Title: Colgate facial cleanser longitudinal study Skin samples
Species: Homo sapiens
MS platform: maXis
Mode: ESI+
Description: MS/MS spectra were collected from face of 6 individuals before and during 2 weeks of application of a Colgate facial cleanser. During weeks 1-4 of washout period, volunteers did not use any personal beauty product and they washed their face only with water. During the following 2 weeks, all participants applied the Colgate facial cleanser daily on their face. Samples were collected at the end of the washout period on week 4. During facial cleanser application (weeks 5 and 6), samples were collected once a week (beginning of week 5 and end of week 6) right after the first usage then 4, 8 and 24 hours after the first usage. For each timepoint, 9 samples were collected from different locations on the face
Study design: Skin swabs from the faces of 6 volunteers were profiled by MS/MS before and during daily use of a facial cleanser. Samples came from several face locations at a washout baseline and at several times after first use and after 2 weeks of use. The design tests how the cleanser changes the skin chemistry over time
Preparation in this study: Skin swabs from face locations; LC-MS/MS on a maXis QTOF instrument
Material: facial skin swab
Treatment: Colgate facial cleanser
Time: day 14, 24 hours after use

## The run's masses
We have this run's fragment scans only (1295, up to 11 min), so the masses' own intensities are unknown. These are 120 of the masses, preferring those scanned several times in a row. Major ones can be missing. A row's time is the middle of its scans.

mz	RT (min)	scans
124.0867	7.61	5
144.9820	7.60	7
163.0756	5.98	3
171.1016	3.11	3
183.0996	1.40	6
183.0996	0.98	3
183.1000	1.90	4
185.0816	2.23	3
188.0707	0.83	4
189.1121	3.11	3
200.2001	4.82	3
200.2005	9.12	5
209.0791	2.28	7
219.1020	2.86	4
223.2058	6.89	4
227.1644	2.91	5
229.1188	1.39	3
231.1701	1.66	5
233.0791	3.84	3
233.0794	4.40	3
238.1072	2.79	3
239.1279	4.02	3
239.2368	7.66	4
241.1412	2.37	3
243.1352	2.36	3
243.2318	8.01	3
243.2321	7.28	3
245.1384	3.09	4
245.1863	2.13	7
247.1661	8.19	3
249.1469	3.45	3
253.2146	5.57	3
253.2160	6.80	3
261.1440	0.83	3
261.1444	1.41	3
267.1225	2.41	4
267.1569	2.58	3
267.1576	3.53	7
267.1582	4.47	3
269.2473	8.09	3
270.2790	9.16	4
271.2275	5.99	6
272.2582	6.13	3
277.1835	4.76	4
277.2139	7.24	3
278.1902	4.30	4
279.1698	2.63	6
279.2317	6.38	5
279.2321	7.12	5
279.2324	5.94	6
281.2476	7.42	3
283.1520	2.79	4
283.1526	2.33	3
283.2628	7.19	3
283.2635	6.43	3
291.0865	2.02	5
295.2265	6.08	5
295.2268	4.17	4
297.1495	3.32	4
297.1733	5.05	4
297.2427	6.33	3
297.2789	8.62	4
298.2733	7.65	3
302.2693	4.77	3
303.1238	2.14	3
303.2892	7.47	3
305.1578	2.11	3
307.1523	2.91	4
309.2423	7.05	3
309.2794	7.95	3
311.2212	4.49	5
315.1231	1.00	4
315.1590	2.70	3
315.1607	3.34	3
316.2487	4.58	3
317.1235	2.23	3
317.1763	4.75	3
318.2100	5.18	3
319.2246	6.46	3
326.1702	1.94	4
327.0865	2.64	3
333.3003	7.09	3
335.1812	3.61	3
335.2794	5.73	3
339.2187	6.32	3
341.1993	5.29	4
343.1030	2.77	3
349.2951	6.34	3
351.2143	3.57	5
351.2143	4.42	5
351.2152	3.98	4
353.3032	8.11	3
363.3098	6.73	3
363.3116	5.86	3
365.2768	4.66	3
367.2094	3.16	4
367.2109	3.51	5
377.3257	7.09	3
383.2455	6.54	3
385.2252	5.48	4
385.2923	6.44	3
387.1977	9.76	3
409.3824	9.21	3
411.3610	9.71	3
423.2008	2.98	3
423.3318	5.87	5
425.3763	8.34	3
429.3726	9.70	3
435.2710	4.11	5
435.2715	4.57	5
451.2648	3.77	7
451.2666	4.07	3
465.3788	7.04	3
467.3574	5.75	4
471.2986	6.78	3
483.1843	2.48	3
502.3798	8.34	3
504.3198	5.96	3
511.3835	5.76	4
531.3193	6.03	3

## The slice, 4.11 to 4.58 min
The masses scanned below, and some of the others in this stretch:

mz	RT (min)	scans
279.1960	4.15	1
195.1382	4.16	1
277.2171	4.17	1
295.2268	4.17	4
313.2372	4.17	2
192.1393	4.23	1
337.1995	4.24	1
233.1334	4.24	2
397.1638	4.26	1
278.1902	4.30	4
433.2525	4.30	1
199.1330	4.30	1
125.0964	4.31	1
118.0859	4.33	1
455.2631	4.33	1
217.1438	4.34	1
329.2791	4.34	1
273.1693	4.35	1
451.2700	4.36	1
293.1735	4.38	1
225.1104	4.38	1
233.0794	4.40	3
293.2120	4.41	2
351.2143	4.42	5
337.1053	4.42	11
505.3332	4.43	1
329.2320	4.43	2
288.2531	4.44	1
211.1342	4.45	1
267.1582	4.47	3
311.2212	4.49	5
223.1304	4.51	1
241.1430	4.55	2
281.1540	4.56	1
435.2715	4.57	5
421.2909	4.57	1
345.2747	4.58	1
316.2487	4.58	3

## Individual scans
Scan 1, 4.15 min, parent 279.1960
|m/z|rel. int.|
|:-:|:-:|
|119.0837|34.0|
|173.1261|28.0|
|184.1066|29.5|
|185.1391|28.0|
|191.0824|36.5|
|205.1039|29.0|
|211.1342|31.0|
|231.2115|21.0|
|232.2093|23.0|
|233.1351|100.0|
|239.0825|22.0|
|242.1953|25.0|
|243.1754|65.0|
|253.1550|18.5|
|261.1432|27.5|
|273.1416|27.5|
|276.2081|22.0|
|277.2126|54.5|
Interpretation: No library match. Formula: undetermined. Mass differences fit 2 H2O to 243.1754, C5H8 to 211.1342.

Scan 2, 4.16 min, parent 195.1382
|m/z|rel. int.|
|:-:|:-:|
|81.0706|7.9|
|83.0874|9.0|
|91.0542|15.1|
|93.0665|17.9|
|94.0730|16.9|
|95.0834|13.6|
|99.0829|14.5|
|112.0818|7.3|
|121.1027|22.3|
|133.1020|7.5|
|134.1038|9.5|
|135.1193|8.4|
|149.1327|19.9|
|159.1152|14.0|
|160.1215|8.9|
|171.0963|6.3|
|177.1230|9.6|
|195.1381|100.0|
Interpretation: Composition C12H19O2+; not identified further. A better scan would help confirm this.

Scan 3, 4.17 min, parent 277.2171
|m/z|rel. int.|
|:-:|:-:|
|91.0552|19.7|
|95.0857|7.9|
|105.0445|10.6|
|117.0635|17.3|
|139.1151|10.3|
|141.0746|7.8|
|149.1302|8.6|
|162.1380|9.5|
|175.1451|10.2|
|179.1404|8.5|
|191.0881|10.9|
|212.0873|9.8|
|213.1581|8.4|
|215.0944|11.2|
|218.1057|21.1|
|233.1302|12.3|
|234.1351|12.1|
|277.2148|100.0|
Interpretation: Ion formula probably C18H29O2+. A better scan would help confirm this.

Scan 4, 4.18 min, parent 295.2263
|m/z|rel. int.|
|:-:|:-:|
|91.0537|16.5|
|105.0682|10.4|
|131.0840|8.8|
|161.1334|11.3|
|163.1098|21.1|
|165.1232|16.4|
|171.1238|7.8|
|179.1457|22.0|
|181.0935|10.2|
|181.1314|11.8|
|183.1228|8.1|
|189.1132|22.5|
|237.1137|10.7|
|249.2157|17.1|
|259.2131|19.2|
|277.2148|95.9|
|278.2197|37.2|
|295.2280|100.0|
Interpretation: Composition C18H31O3+; not identified further.

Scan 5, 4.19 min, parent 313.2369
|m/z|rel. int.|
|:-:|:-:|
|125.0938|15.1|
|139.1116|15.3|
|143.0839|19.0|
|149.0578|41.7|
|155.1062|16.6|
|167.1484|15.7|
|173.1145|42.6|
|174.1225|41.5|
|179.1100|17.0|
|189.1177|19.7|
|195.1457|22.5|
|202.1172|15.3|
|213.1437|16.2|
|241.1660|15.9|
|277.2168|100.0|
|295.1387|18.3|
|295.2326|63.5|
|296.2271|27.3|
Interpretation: Ion formula probably C18H33O4+. Some main peaks are unassigned, so the spectrum may be mixed.

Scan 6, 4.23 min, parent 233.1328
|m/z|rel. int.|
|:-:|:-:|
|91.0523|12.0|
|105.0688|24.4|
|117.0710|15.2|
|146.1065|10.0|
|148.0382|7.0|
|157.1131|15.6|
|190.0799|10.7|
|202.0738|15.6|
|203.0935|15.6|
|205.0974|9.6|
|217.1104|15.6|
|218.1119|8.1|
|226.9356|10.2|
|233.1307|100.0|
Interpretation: Ion formula probably C18H17+. A better scan would help confirm this.

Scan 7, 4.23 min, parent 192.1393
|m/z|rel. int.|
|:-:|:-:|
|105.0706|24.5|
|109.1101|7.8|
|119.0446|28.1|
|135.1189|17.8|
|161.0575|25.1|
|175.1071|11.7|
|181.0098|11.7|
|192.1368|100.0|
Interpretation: Composition C12H18NO+; not identified further. A better scan would help confirm this.

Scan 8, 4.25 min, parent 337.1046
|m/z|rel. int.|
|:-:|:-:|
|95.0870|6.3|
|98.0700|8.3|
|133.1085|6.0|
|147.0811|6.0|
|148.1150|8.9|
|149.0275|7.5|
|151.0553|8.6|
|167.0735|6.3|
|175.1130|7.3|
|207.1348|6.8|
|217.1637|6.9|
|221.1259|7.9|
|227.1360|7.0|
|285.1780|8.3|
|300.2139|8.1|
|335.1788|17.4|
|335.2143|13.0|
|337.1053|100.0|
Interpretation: Ion formula probably C18H18NaO5+. Another ion of the same compound would help confirm this.

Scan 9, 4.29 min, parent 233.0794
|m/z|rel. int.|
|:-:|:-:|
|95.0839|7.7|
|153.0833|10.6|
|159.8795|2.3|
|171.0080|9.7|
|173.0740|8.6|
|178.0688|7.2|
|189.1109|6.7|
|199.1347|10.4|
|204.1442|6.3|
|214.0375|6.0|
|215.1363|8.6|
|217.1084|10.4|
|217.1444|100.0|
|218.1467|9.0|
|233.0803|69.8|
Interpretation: Ion formula probably C11H14NaO4+. A better scan would help confirm this. Some main peaks are unassigned, so the spectrum may be mixed.

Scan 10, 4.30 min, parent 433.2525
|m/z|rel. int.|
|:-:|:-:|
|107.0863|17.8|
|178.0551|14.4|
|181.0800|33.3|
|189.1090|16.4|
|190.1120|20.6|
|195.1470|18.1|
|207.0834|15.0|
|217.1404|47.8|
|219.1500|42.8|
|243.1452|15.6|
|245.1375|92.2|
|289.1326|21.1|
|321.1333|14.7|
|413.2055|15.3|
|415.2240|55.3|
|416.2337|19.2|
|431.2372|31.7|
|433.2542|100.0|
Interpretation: Ion formula probably C23H38NaO6+. Another ion of the same compound would help confirm this. Some main peaks are unassigned, so the spectrum may be mixed.

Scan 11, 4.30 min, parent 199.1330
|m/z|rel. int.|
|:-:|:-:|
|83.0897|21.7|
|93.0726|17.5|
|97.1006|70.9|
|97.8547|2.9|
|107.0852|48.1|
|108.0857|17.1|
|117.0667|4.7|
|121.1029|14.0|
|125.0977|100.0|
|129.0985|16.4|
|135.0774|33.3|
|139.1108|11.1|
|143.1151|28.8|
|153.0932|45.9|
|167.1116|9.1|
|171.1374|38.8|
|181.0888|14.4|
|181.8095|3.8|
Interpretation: Composition C11H19O3+; not identified further. A better scan would help confirm this. Some main peaks are unassigned, so the spectrum may be mixed.

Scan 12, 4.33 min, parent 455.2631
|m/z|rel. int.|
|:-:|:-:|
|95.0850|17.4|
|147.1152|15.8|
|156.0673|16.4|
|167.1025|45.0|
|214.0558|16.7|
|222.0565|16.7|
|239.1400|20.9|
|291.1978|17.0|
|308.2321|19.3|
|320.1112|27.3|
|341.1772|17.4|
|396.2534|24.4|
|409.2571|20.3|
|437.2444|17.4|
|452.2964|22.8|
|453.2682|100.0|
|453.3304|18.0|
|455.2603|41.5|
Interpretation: Ion formula probably C22H40NaO8+. A better scan would help confirm this. Some main peaks are unassigned, so the spectrum may be mixed.

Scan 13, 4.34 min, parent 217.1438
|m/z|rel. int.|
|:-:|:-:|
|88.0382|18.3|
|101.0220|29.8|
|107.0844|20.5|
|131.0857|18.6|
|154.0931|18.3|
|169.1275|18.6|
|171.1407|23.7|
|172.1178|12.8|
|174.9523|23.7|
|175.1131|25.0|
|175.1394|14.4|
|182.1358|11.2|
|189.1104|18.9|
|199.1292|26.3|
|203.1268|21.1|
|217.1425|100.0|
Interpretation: Composition C11H21O4+; not identified further. A better scan would help confirm this.

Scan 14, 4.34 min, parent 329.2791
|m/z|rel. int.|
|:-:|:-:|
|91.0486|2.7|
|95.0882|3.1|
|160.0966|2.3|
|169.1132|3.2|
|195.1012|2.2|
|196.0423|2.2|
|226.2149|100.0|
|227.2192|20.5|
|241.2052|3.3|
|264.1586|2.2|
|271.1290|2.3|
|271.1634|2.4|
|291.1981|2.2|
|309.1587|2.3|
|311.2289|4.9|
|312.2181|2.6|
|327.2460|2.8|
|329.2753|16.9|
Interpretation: Ion formula probably C18H37N2O3+. Another ion of the same compound would help confirm this.
Annotated peaks:
  226.2149 C14H28NO+ loss of C4H9NO2

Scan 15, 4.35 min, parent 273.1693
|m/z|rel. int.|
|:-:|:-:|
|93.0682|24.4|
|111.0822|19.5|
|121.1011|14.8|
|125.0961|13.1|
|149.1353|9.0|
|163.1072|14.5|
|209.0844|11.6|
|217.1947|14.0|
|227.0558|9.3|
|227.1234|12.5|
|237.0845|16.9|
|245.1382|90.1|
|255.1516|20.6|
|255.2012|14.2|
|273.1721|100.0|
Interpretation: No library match. Formula: undetermined. Mass differences fit C2H4 to 245.1382. Small ions: 121.1011 C9H13+.

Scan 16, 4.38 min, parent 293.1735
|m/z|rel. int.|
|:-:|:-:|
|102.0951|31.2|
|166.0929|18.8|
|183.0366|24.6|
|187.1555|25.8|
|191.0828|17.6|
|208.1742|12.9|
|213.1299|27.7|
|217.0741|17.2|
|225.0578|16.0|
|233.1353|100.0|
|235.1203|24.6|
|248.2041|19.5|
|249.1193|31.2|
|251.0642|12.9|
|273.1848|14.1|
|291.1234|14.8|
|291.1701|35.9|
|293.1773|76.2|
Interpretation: Ion formula probably C17H25O4+. A better scan would help confirm this. Some main peaks are unassigned, so the spectrum may be mixed.

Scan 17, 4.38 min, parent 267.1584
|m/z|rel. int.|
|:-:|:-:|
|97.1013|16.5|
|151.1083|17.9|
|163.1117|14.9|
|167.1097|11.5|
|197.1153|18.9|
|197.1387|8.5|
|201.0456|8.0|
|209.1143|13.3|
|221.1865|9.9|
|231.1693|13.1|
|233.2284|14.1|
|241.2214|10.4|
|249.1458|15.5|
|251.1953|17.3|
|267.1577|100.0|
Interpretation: Ion formula probably C15H23O4+.

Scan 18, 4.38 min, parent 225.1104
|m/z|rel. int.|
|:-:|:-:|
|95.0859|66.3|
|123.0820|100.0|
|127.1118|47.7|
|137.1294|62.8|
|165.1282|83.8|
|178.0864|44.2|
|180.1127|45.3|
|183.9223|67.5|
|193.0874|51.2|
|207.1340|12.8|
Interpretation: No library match. Formula: undetermined. Small ions: 95.0859 C7H11+.

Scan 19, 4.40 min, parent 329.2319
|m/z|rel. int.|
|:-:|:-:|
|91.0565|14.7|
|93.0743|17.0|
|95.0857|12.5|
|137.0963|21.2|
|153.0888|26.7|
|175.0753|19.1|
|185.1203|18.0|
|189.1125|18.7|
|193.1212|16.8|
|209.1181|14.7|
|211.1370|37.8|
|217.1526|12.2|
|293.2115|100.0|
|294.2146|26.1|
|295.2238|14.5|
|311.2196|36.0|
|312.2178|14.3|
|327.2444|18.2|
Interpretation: Ion formula probably C18H33O5+. Some main peaks are unassigned, so the spectrum may be mixed.

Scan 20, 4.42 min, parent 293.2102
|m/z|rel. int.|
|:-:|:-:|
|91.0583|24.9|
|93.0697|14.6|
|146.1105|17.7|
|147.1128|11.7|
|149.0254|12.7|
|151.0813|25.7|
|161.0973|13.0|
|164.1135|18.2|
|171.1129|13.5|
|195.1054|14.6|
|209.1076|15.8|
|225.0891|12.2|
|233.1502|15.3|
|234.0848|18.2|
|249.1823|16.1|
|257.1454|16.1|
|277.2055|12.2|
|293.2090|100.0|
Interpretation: Ion formula probably C18H29O3+. A better scan would help confirm this. Some main peaks are unassigned, so the spectrum may be mixed.

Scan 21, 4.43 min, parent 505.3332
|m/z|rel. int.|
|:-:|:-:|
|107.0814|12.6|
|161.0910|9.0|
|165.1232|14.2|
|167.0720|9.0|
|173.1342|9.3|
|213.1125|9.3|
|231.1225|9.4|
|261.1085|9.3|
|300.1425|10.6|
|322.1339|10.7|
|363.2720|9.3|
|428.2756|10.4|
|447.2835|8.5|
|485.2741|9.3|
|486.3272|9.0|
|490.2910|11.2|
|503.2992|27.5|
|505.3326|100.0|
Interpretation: Ion formula probably C24H50NaO9+. Another ion of the same compound would help confirm this.

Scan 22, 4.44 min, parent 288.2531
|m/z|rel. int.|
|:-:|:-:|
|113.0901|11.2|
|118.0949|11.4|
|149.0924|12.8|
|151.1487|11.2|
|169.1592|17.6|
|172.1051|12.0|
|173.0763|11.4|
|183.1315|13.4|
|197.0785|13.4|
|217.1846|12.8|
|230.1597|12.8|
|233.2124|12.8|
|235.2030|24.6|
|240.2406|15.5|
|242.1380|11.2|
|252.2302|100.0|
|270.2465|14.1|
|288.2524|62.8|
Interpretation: Composition C16H34NO3+; not identified further.

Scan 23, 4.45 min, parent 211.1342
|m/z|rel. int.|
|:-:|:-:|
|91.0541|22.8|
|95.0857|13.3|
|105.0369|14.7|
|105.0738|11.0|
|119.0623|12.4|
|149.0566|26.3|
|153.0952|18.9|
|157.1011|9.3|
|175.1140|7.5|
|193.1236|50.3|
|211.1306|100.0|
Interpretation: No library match. Formula: undetermined. Mass differences fit H2O to 193.1236, 2 H2O to 175.1140. Small ions: 157.1011 C12H13+, 95.0857 C7H11+, 91.0541 C7H7+. Often a marker: 91.0541 (benzyl or tropylium); isomers are possible.

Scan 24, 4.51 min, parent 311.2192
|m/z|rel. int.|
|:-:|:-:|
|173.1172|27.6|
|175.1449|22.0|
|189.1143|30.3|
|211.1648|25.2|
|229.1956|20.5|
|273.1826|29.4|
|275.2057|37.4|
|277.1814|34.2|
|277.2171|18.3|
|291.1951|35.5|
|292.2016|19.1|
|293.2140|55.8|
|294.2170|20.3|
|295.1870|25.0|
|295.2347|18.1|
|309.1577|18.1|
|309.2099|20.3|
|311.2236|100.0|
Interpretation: Composition C18H31O4+; not identified further. A better scan would help confirm this.

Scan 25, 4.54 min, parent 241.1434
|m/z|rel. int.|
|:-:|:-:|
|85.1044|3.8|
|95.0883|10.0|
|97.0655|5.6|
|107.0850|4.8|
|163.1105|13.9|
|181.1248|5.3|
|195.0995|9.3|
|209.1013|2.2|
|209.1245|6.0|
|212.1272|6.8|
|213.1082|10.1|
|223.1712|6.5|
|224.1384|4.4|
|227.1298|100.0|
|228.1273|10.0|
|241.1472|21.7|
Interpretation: Ion formula probably C13H21O4+. A better scan would help confirm this.

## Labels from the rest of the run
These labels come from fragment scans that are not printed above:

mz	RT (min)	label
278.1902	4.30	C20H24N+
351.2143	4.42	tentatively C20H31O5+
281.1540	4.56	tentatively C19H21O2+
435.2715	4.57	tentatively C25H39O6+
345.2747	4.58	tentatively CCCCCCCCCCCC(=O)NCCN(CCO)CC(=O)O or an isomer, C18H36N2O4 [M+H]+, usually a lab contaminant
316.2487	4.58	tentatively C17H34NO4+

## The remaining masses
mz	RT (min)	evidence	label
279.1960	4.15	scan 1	unlabelled
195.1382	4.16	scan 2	probably C12H19O2+
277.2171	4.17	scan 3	tentatively C18H29O2+
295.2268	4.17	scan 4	probably C18H31O3+
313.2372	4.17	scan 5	tentatively C18H33O4+ (the spectrum may be mixed)
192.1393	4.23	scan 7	probably C12H18NO+
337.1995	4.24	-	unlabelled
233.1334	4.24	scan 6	tentatively C18H17+
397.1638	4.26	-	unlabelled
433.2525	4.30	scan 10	tentatively C23H38NaO6+ (the spectrum may be mixed)
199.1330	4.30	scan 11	probably C11H19O3+ (the spectrum may be mixed)
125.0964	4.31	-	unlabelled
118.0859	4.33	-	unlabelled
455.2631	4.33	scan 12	tentatively C22H40NaO8+ (the spectrum may be mixed)
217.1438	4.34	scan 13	probably C11H21O4+
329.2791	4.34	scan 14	tentatively C18H37N2O3+
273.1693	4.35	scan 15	unlabelled
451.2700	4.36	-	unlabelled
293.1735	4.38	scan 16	tentatively C17H25O4+ (the spectrum may be mixed)
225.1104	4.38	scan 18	unlabelled
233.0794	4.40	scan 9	tentatively C11H14NaO4+ (the spectrum may be mixed)
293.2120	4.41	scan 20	tentatively C18H29O3+ (the spectrum may be mixed)
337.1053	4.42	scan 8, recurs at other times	tentatively C18H18NaO5+ (perhaps background, or a peak's tail)
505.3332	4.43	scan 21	tentatively C24H50NaO9+
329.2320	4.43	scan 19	tentatively C18H33O5+ (the spectrum may be mixed)
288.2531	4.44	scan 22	probably C16H34NO3+
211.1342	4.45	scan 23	unlabelled
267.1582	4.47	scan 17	tentatively C15H23O4+
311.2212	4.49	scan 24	probably C18H31O4+
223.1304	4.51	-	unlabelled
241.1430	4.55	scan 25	tentatively C13H21O4+
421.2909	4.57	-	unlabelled